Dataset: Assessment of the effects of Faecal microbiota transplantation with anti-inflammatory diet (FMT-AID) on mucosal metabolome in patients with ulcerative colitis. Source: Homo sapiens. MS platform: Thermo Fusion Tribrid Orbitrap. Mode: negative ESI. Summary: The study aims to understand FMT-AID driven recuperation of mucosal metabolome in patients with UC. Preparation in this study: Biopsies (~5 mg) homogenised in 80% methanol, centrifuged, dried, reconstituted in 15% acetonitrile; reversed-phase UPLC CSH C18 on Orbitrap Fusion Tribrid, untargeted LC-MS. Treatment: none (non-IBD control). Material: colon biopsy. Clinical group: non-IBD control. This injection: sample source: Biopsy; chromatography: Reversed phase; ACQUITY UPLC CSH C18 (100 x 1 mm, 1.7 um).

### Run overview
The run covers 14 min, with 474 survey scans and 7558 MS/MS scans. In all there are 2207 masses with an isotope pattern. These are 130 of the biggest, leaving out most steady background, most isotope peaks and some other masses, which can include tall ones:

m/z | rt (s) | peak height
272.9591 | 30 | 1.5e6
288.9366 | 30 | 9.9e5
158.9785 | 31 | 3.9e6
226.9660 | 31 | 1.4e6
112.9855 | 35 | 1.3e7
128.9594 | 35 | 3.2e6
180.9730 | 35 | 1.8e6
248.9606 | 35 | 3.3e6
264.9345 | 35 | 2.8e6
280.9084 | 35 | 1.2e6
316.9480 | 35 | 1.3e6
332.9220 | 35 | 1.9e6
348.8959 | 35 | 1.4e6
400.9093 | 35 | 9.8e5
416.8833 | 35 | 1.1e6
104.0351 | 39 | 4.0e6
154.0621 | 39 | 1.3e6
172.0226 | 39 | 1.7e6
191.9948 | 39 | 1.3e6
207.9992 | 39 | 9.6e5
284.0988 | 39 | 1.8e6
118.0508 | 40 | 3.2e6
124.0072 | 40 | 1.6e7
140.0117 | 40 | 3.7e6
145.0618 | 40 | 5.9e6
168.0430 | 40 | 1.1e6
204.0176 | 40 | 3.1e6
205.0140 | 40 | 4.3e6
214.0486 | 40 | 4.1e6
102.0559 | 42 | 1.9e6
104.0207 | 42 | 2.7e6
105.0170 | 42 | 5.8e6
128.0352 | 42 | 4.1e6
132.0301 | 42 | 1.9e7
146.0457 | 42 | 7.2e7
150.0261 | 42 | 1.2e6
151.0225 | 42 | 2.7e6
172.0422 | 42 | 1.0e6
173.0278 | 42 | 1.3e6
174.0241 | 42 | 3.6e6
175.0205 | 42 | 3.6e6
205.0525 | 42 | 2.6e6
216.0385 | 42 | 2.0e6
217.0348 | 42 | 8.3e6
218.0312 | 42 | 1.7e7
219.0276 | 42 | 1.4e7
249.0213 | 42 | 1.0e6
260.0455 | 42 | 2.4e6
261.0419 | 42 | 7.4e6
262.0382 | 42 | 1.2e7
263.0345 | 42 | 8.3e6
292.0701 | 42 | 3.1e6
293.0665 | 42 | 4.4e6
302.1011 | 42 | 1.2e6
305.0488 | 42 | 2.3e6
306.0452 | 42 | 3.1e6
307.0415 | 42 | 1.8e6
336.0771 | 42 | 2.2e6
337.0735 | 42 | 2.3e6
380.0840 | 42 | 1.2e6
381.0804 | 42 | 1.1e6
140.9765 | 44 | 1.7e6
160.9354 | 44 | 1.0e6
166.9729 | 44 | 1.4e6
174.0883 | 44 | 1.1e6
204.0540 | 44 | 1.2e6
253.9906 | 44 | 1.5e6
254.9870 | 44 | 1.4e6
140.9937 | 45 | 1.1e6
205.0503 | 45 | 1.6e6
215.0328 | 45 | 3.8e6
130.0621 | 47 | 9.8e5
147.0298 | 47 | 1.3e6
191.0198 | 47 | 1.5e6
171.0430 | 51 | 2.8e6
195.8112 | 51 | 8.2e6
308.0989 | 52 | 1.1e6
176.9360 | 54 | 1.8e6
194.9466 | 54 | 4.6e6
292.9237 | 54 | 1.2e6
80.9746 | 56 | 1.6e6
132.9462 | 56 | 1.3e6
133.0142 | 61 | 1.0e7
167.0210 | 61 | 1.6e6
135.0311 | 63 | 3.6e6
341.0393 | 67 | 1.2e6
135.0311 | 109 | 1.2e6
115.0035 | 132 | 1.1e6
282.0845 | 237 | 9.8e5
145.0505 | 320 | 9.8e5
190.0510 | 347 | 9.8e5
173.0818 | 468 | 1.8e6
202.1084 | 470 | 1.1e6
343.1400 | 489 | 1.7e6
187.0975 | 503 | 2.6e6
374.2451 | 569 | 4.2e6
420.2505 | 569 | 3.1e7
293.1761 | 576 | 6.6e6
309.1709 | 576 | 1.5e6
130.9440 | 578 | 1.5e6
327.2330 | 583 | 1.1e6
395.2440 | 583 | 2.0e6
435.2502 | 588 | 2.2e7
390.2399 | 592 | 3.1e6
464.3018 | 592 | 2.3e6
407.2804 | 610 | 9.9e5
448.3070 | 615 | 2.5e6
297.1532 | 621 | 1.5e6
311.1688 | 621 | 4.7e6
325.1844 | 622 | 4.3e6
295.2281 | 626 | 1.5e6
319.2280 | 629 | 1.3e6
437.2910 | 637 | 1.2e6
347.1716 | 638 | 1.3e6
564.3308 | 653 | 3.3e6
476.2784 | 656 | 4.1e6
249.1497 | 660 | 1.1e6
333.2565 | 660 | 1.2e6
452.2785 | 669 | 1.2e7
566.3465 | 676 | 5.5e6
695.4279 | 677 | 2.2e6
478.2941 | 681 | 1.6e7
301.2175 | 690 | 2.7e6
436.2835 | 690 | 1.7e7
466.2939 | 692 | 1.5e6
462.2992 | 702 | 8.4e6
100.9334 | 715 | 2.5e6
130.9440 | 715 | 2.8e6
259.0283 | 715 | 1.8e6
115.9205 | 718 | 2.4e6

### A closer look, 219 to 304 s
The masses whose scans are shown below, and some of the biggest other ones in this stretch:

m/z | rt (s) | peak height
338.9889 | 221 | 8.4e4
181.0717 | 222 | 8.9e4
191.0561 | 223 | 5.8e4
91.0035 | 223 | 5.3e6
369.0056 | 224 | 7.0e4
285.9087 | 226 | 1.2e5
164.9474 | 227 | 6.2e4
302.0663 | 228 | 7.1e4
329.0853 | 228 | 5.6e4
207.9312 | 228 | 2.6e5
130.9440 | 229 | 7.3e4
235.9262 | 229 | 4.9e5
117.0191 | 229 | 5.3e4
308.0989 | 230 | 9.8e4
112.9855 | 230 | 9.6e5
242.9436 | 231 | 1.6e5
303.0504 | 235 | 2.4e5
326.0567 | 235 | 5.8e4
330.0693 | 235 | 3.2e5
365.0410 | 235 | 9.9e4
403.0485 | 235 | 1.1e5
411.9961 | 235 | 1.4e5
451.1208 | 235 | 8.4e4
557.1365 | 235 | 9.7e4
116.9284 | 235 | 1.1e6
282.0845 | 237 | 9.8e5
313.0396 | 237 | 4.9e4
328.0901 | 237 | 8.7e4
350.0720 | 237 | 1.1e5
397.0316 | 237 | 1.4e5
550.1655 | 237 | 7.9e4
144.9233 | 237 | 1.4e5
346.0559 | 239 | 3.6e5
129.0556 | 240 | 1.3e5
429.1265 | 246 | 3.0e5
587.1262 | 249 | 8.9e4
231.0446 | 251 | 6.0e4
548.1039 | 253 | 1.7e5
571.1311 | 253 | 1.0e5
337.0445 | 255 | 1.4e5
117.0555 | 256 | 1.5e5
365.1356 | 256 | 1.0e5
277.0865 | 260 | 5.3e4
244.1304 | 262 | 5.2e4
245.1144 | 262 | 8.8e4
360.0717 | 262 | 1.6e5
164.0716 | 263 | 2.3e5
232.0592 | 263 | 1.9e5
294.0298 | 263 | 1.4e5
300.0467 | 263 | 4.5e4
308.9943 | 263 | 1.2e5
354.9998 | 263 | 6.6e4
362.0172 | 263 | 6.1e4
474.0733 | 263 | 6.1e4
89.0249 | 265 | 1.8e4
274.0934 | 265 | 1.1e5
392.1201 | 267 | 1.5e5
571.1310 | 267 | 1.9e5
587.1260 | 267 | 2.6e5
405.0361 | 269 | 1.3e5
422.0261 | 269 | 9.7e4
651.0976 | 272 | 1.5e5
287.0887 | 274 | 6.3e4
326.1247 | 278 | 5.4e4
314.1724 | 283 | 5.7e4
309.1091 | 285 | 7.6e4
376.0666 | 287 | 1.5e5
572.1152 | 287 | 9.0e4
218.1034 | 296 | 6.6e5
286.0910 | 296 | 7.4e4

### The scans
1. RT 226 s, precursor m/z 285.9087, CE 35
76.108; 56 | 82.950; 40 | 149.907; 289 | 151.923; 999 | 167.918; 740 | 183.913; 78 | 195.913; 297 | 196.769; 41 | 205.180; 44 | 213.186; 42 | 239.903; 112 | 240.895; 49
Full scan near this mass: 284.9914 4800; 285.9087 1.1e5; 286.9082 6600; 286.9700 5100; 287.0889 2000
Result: Likely inorganic or metal-containing ion.

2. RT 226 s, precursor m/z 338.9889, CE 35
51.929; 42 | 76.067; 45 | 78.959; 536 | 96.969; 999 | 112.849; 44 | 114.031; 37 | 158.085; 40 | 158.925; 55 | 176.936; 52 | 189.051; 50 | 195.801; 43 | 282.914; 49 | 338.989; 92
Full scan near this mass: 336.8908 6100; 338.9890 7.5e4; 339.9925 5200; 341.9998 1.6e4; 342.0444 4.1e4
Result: Likely formula C6H14O12P2 ([M-H]-, ion C6H13O12P2-). This scan alone may not settle the call.
Chance of each structure for C6H14O12P2 [M-H]-:
Fructose 2,6-bisphosphate, O=P(O)(O)OCC1OC(CO)(OP(=O)(O)O)C(O)C1O 0.28
Fosfructose, O=P(O)(O)OCC1OC(O)(COP(=O)(O)O)C(O)C1O 0.13
Glucose-1,6-diphosphate, O=P(O)(O)OCC1OC(OP(=O)(O)O)C(O)C(O)C1O 0.10
1,6-di-O-phosphono-fructose, O=C(COP(=O)(O)O)C(O)C(O)C(O)COP(=O)(O)O 0.06
not listed 0.43
Peak formulas, by exact mass:
338.989 precursor
96.969 H2O4P-
78.959 O3P-

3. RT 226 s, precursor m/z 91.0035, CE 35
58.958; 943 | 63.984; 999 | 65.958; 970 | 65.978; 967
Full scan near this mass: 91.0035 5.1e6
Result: Likely inorganic or metal-containing ion.

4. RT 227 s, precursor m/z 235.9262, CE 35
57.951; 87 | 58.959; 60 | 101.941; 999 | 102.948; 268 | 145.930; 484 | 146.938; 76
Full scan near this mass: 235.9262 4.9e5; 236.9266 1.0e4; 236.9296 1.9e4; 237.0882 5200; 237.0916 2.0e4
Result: Likely inorganic or metal-containing ion.

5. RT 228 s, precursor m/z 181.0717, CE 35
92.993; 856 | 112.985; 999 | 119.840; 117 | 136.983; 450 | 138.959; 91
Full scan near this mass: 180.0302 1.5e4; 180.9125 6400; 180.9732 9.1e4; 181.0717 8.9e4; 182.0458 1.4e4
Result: Tentative composition C6H13O6-. Much of the strong signal is not assigned to this ion. The spectrum may be mixed.

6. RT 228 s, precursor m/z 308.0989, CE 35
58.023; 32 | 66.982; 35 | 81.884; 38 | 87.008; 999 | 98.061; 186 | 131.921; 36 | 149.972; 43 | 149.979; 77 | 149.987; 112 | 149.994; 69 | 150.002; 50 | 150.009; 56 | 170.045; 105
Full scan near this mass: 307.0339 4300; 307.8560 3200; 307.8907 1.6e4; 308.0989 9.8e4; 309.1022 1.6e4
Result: Tentatively N-acetylneuraminate, CC(=O)NC1C(O)CC(O)(C(=O)O)OC1C(O)C(O)CO (C11H19NO9, [M-H]-). Class: Organooxygen compounds.
Chance of each structure for C11H19NO9 [M-H]-:
N-acetylneuraminate, CC(=O)NC1C(O)CC(O)(C(=O)O)OC1C(O)C(O)CO 0.67
Aceneuramic acid, CC(=O)NC(C(O)CC(=O)C(=O)O)C(O)C(O)C(O)CO 0.06
not listed 0.27
Peak formulas, by exact mass:
170.045 C7H8NO4-
98.061 C5H8NO-
87.008 C3H3O3-

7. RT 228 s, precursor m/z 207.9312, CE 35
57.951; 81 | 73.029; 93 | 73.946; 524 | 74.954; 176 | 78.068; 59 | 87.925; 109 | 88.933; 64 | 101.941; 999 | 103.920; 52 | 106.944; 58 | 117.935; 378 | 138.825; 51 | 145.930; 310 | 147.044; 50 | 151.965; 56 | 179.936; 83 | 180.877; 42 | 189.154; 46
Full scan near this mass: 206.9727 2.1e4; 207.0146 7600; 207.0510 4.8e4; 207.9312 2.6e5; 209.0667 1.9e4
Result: Likely inorganic or metal-containing ion.

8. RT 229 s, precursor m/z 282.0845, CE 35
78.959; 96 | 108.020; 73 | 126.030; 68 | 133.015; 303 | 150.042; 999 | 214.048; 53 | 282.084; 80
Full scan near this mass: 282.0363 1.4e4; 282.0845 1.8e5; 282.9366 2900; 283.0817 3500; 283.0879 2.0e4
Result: Likely Guanosine, Nc1nc2c(ncn2C2OC(CO)C(O)C2O)c(=O)[nH]1 (C10H13N5O5, [M-H]-). Class: Purine nucleosides.
Chance of each structure for C10H13N5O5 [M-H]-:
Guanosine, Nc1nc2c(ncn2C2OC(CO)C(O)C2O)c(=O)[nH]1 0.81
not listed 0.19
Peak formulas, by exact mass:
282.084 precursor
150.042 C5H4N5O- (piece *n1cnc2c(=O)[nH]c(N)nc21)
126.030 C4H4N3O2-
108.020 C4H2N3O-

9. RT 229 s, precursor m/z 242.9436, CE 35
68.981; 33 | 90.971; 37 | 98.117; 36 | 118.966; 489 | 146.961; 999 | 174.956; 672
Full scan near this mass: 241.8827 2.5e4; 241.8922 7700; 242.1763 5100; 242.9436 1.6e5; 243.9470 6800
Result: Likely inorganic or metal-containing ion.

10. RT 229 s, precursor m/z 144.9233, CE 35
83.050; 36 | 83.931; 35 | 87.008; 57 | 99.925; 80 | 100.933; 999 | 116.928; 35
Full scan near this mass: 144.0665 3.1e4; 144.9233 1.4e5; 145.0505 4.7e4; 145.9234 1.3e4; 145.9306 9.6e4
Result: Likely inorganic or metal-containing ion.

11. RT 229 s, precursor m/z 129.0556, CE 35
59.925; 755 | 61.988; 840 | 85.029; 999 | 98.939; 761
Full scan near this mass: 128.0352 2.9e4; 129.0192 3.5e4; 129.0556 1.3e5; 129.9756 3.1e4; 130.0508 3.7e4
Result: Tentative composition C6H9O3-. Much of the strong signal is not assigned to this ion.

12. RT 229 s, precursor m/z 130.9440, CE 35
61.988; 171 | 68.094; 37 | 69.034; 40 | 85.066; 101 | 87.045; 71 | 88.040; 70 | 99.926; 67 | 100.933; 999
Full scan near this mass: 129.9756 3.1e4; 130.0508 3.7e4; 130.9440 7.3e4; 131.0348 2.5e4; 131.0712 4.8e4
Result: Likely inorganic or metal-containing ion. The spectrum may be mixed.

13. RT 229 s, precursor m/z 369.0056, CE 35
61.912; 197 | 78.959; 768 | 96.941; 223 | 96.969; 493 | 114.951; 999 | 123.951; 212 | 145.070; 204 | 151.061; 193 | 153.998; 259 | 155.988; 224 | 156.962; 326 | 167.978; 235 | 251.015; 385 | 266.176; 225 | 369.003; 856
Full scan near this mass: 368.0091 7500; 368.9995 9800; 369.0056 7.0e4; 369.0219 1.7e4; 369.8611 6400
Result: Likely inorganic or metal-containing ion.

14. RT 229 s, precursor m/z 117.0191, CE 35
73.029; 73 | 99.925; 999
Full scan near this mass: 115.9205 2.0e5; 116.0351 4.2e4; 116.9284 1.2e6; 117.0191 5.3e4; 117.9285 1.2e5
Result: Tentative composition C4H5O4-. This scan alone may not settle the call. Much of the strong signal is not assigned to this ion. The spectrum may be mixed.

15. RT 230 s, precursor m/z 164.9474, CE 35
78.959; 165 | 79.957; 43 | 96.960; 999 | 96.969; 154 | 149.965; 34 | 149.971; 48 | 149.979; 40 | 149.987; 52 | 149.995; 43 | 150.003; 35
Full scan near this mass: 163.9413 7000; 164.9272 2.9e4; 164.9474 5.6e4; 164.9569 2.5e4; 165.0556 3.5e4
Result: Likely inorganic or metal-containing ion. The spectrum may be mixed.

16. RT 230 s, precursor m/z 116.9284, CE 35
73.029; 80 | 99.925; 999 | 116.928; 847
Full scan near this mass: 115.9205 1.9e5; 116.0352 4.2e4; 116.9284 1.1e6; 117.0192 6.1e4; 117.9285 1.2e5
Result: Likely inorganic or metal-containing ion.

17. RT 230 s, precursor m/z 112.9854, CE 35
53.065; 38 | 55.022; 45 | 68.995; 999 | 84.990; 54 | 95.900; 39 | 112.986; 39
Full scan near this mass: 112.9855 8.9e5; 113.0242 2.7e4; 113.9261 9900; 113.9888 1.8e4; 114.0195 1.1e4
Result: Likely formula C2HF3O2 ([M-H]-, ion C2F3O2-). Class: Carboxylic acids and derivatives. This scan alone may not settle the call.
Chance of each structure for C2HF3O2 [M-H]-:
Trifluoroacetic acid, O=C(O)C(F)(F)F 0.44
2,2-difluoro-2-hydroxyacetyl fluoride, O=C(F)C(O)(F)F 0.16
difluoromethyl carbonofluoridate, O=C(F)OC(F)F 0.03
not listed 0.37
Peak formulas, by exact mass:
112.986 precursor
84.990 CF3O- (CO lost)
68.995 CF3- (CO2 lost)

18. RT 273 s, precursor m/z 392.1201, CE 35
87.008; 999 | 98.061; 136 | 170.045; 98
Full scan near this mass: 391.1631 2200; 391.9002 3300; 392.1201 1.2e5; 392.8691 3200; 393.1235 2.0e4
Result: Likely formula C15H23NO11 ([M-H]-, ion C15H22NO11-). Class: Organooxygen compounds.
Chance of each structure for C15H23NO11 [M-H]-:
CC(=O)NC1C(O)CC(O)(C(=O)O)OC1C(O)C(COC(C)=O)OC(C)=O 0.18
CC(=O)NC1C(O)CC(O)(C(=O)O)OC1C(OC(C)=O)C(O)COC(C)=O 0.12
CC(=O)NC(C(O)CC(=O)C(=O)O)C(O)C(OC(C)=O)C(O)COC(C)=O 0.03
not listed 0.67
Peak formulas, by exact mass:
170.045 C7H8NO4-
98.061 C5H8NO-
87.008 C3H3O3-

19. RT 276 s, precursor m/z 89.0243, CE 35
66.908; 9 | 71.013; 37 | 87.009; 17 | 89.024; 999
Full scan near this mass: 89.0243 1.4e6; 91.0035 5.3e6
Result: Likely formula C3H6O3 ([M-H]-, ion C3H5O3-).
Chance of each structure for C3H6O3 [M-H]-:
Lactic acid, CC(O)C(=O)O 0.42
Dihydroxyacetone, O=C(CO)CO 0.15
not listed 0.43
Peak formulas, by exact mass:
89.024 precursor
71.013 C3H3O2- (H2O lost)

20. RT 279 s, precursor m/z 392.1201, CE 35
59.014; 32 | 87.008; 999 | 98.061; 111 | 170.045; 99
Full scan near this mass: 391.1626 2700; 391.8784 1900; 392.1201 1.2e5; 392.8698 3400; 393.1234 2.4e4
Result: Likely formula C15H23NO11 ([M-H]-, ion C15H22NO11-). Class: Organooxygen compounds.
Chance of each structure for C15H23NO11 [M-H]-:
CC(=O)NC1C(O)CC(O)(C(=O)O)OC1C(O)C(COC(C)=O)OC(C)=O 0.18
CC(=O)NC1C(O)CC(O)(C(=O)O)OC1C(OC(C)=O)C(O)COC(C)=O 0.12
CC(=O)NC(C(O)CC(=O)C(=O)O)C(O)C(OC(C)=O)C(O)COC(C)=O 0.03
not listed 0.67
Peak formulas, by exact mass:
170.045 C7H8NO4-
98.061 C5H8NO-
87.008 C3H3O3-

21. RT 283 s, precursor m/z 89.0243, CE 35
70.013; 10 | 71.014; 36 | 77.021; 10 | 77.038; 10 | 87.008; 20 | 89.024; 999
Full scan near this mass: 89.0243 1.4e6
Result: Tentative composition C3H5O3-.

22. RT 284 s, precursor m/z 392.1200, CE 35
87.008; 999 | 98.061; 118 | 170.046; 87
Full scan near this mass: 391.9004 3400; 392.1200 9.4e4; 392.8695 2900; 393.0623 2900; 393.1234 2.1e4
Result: Likely formula C15H23NO11 ([M-H]-, ion C15H22NO11-). Class: Organooxygen compounds.
Chance of each structure for C15H23NO11 [M-H]-:
CC(=O)NC1C(O)CC(O)(C(=O)O)OC1C(O)C(COC(C)=O)OC(C)=O 0.18
CC(=O)NC1C(O)CC(O)(C(=O)O)OC1C(OC(C)=O)C(O)COC(C)=O 0.12
CC(=O)NC(C(O)CC(=O)C(=O)O)C(O)C(OC(C)=O)C(O)COC(C)=O 0.03
not listed 0.67
Peak formulas, by exact mass:
170.046 C7H8NO4-
98.061 C5H8NO-
87.008 C3H3O3-

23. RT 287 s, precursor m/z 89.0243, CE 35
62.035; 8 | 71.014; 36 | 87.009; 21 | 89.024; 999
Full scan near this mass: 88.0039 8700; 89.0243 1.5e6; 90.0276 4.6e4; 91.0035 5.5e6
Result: Composition C3H5O3-; not identified further.
Chance of each structure for C3H6O3 [M-H]-:
Lactic acid, CC(O)C(=O)O 0.30
Dihydroxyacetone, O=C(CO)CO 0.04
1,1-dihydroxypropan-2-one, CC(=O)C(O)O 0.03
not listed 0.63
Peak formulas, by exact mass:
89.024 precursor
71.014 C3H3O2- (H2O lost)

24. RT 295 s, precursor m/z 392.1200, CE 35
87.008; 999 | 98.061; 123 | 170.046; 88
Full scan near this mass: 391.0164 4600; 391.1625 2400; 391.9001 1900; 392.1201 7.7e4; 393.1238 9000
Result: Likely formula C15H23NO11 ([M-H]-, ion C15H22NO11-). Class: Organooxygen compounds.
Chance of each structure for C15H23NO11 [M-H]-:
CC(=O)NC1C(O)CC(O)(C(=O)O)OC1C(O)C(COC(C)=O)OC(C)=O 0.18
CC(=O)NC1C(O)CC(O)(C(=O)O)OC1C(OC(C)=O)C(O)COC(C)=O 0.12
CC(=O)NC(C(O)CC(=O)C(=O)O)C(O)C(OC(C)=O)C(O)COC(C)=O 0.03
not listed 0.67
Peak formulas, by exact mass:
170.046 C7H8NO4-
98.061 C5H8NO-
87.008 C3H3O3-

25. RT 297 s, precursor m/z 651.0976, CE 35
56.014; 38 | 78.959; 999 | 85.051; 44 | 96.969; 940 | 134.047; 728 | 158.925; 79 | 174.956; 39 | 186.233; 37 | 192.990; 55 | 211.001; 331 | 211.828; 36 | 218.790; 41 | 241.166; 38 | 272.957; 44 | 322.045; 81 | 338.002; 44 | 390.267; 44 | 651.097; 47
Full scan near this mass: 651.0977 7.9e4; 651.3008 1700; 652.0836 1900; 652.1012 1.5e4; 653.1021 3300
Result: Likely formula C19H26N8O14P2 ([M-H]-, ion C19H25N8O14P2-). Class: Pyrimidine nucleotides.
Chance of each structure for C19H26N8O14P2 [M-H]-:
Nc1ccn(C2OC(COP(=O)(O)OC3C(CO)OC(n4cnc5c(N)ncnc54)C3O)C(OP(=O)(O)O)C2O)c(=O)n1 0.17
Nc1ccn(C2OC(COP(=O)(O)OC3C(COP(=O)(O)O)OC(n4cnc5c(N)ncnc54)C3O)C(O)C2O)c(=O)n1 0.06
Nc1ccn(C2OC(CO)C(OP(=O)(O)OCC3OC(n4cnc5c(N)ncnc54)C(O)C3OP(=O)(O)O)C2O)c(=O)n1 (in silico) 0.05
Nc1ccn(C2OC(COP(=O)(O)OC3C(CO)OC(n4cnc5c(N)ncnc54)C3OP(=O)(O)O)C(O)C2O)c(=O)n1 0.04
not listed 0.68
Peak formulas, by exact mass:
651.097 precursor
272.957 C5H7O9P2-
211.001 C5H8O7P-
192.990 C5H6O6P-
134.047 C5H4N5-
96.969 H2O4P-
78.959 O3P-

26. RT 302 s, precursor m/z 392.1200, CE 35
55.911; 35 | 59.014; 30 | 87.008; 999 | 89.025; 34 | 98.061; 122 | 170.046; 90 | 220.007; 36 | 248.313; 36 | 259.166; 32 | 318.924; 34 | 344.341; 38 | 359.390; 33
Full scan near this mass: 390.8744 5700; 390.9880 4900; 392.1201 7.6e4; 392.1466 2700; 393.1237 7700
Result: Likely formula C15H23NO11 ([M-H]-, ion C15H22NO11-). Class: Organooxygen compounds.
Chance of each structure for C15H23NO11 [M-H]-:
CC(=O)NC1C(O)CC(O)(C(=O)O)OC1C(O)C(COC(C)=O)OC(C)=O 0.18
CC(=O)NC1C(O)CC(O)(C(=O)O)OC1C(OC(C)=O)C(O)COC(C)=O 0.12
CC(=O)NC(C(O)CC(=O)C(=O)O)C(O)C(OC(C)=O)C(O)COC(C)=O 0.03
not listed 0.67
Peak formulas, by exact mass:
170.046 C7H8NO4-
98.061 C5H8NO-
87.008 C3H3O3-

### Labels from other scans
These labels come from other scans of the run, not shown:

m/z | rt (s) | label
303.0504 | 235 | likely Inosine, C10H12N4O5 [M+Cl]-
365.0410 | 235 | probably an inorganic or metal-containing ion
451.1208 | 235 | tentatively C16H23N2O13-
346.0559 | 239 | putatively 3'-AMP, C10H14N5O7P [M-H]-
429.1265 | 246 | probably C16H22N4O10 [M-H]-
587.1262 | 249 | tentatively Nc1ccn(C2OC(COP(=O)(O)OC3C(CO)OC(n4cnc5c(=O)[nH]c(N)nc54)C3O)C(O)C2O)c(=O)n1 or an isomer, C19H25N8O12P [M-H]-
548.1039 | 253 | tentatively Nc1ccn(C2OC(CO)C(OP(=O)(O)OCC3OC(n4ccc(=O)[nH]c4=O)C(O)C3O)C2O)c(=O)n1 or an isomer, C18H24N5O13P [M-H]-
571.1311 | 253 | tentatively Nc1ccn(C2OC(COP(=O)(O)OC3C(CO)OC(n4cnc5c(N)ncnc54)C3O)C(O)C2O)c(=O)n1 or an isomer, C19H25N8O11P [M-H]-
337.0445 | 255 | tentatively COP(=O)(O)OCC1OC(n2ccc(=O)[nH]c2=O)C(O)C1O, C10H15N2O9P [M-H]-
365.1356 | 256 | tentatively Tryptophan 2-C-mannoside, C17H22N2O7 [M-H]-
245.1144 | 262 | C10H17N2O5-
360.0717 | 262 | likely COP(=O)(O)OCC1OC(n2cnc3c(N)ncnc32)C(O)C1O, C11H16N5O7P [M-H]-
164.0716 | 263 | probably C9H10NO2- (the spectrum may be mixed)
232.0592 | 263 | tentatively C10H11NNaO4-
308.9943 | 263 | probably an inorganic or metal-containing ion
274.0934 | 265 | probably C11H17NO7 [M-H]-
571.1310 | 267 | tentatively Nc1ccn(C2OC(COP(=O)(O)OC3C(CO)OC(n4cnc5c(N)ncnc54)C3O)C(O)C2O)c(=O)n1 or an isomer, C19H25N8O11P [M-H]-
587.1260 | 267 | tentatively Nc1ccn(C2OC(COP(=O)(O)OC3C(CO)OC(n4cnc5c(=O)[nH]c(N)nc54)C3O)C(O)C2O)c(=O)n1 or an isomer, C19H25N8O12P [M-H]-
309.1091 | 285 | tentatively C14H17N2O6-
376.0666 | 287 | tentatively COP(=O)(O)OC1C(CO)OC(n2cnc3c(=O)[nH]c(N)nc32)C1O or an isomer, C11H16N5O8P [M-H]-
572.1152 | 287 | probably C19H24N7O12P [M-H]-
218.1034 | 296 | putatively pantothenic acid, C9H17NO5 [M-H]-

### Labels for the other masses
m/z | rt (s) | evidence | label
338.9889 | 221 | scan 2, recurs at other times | probably C6H14O12P2 [M-H]- (perhaps background, or a peak's tail)
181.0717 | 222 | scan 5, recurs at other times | tentatively C6H13O6- (the spectrum may be mixed) (perhaps background, or a peak's tail)
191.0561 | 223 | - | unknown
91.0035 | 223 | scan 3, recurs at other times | probably an inorganic or metal-containing ion (perhaps background, or a peak's tail)
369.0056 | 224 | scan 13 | probably an inorganic or metal-containing ion
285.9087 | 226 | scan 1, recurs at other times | probably an inorganic or metal-containing ion (perhaps background, or a peak's tail)
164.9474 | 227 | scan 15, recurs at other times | probably an inorganic or metal-containing ion (perhaps background, or a peak's tail)
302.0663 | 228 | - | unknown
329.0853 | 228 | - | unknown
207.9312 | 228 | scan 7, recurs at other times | probably an inorganic or metal-containing ion (perhaps background, or a peak's tail)
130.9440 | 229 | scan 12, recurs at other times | probably an inorganic or metal-containing ion (perhaps background, or a peak's tail)
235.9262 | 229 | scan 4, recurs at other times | probably an inorganic or metal-containing ion (perhaps background, or a peak's tail)
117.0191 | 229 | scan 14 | tentatively C4H5O4- (the spectrum may be mixed)
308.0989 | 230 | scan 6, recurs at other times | tentatively N-acetylneuraminate, C11H19NO9 [M-H]- (perhaps background, or a peak's tail)
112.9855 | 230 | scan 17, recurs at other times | probably C2HF3O2 [M-H]- (perhaps background, or a peak's tail)
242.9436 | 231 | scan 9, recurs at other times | probably an inorganic or metal-containing ion (perhaps background, or a peak's tail)
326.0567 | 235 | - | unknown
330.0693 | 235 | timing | probably [M+NO3]- of the molecule that gives 303.0504 (likely Inosine)
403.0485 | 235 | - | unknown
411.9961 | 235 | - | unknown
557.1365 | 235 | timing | probably [2M+Na-2H]- of the molecule that gives 303.0504 (likely Inosine)
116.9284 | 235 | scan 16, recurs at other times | probably an inorganic or metal-containing ion (perhaps background, or a peak's tail)
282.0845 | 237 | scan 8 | likely Guanosine, C10H13N5O5 [M-H]-
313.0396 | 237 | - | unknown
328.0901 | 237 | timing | probably [M+HCOO]- of the molecule that gives 282.0845 (likely Guanosine)
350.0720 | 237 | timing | probably [M-H+HCOONa]- of the molecule that gives 282.0845 (likely Guanosine)
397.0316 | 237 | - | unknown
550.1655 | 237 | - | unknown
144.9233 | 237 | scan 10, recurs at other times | probably an inorganic or metal-containing ion (perhaps background, or a peak's tail)
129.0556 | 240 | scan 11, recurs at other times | tentatively C6H9O3- (the spectrum may be mixed) (perhaps background, or a peak's tail)
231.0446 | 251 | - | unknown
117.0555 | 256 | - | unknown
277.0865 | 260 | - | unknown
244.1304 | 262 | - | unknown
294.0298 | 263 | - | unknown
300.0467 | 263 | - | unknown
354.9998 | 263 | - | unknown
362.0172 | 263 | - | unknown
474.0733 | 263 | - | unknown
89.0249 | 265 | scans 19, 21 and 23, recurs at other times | probably C3H6O3 [M-H]- (perhaps background, or a peak's tail)
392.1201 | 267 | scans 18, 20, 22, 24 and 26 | probably C15H23NO11 [M-H]-
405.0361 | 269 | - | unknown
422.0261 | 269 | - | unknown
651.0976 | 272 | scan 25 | probably C19H26N8O14P2 [M-H]-
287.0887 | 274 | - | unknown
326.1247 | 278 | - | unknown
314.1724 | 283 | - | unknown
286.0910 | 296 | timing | probably [M-H+HCOONa]- of the molecule that gives 218.1034 (putatively pantothenic acid)

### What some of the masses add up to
- At 235 s, 3 masses probably come from one molecule, likely Inosine (C10H12N4O5): 303.0504 [M+Cl]-, 330.0693 [M+NO3]- and 557.1365 [2M+Na-2H]-.
- At 237 s, 3 masses probably come from one molecule, likely Guanosine (C10H13N5O5): 282.0845 [M-H]-, 328.0901 [M+HCOO]- and 350.0720 [M-H+HCOONa]-.
- At 296 s, 2 masses probably come from one molecule, putatively pantothenic acid (C9H17NO5): 218.1034 [M-H]- and 286.0910 [M-H+HCOONa]-.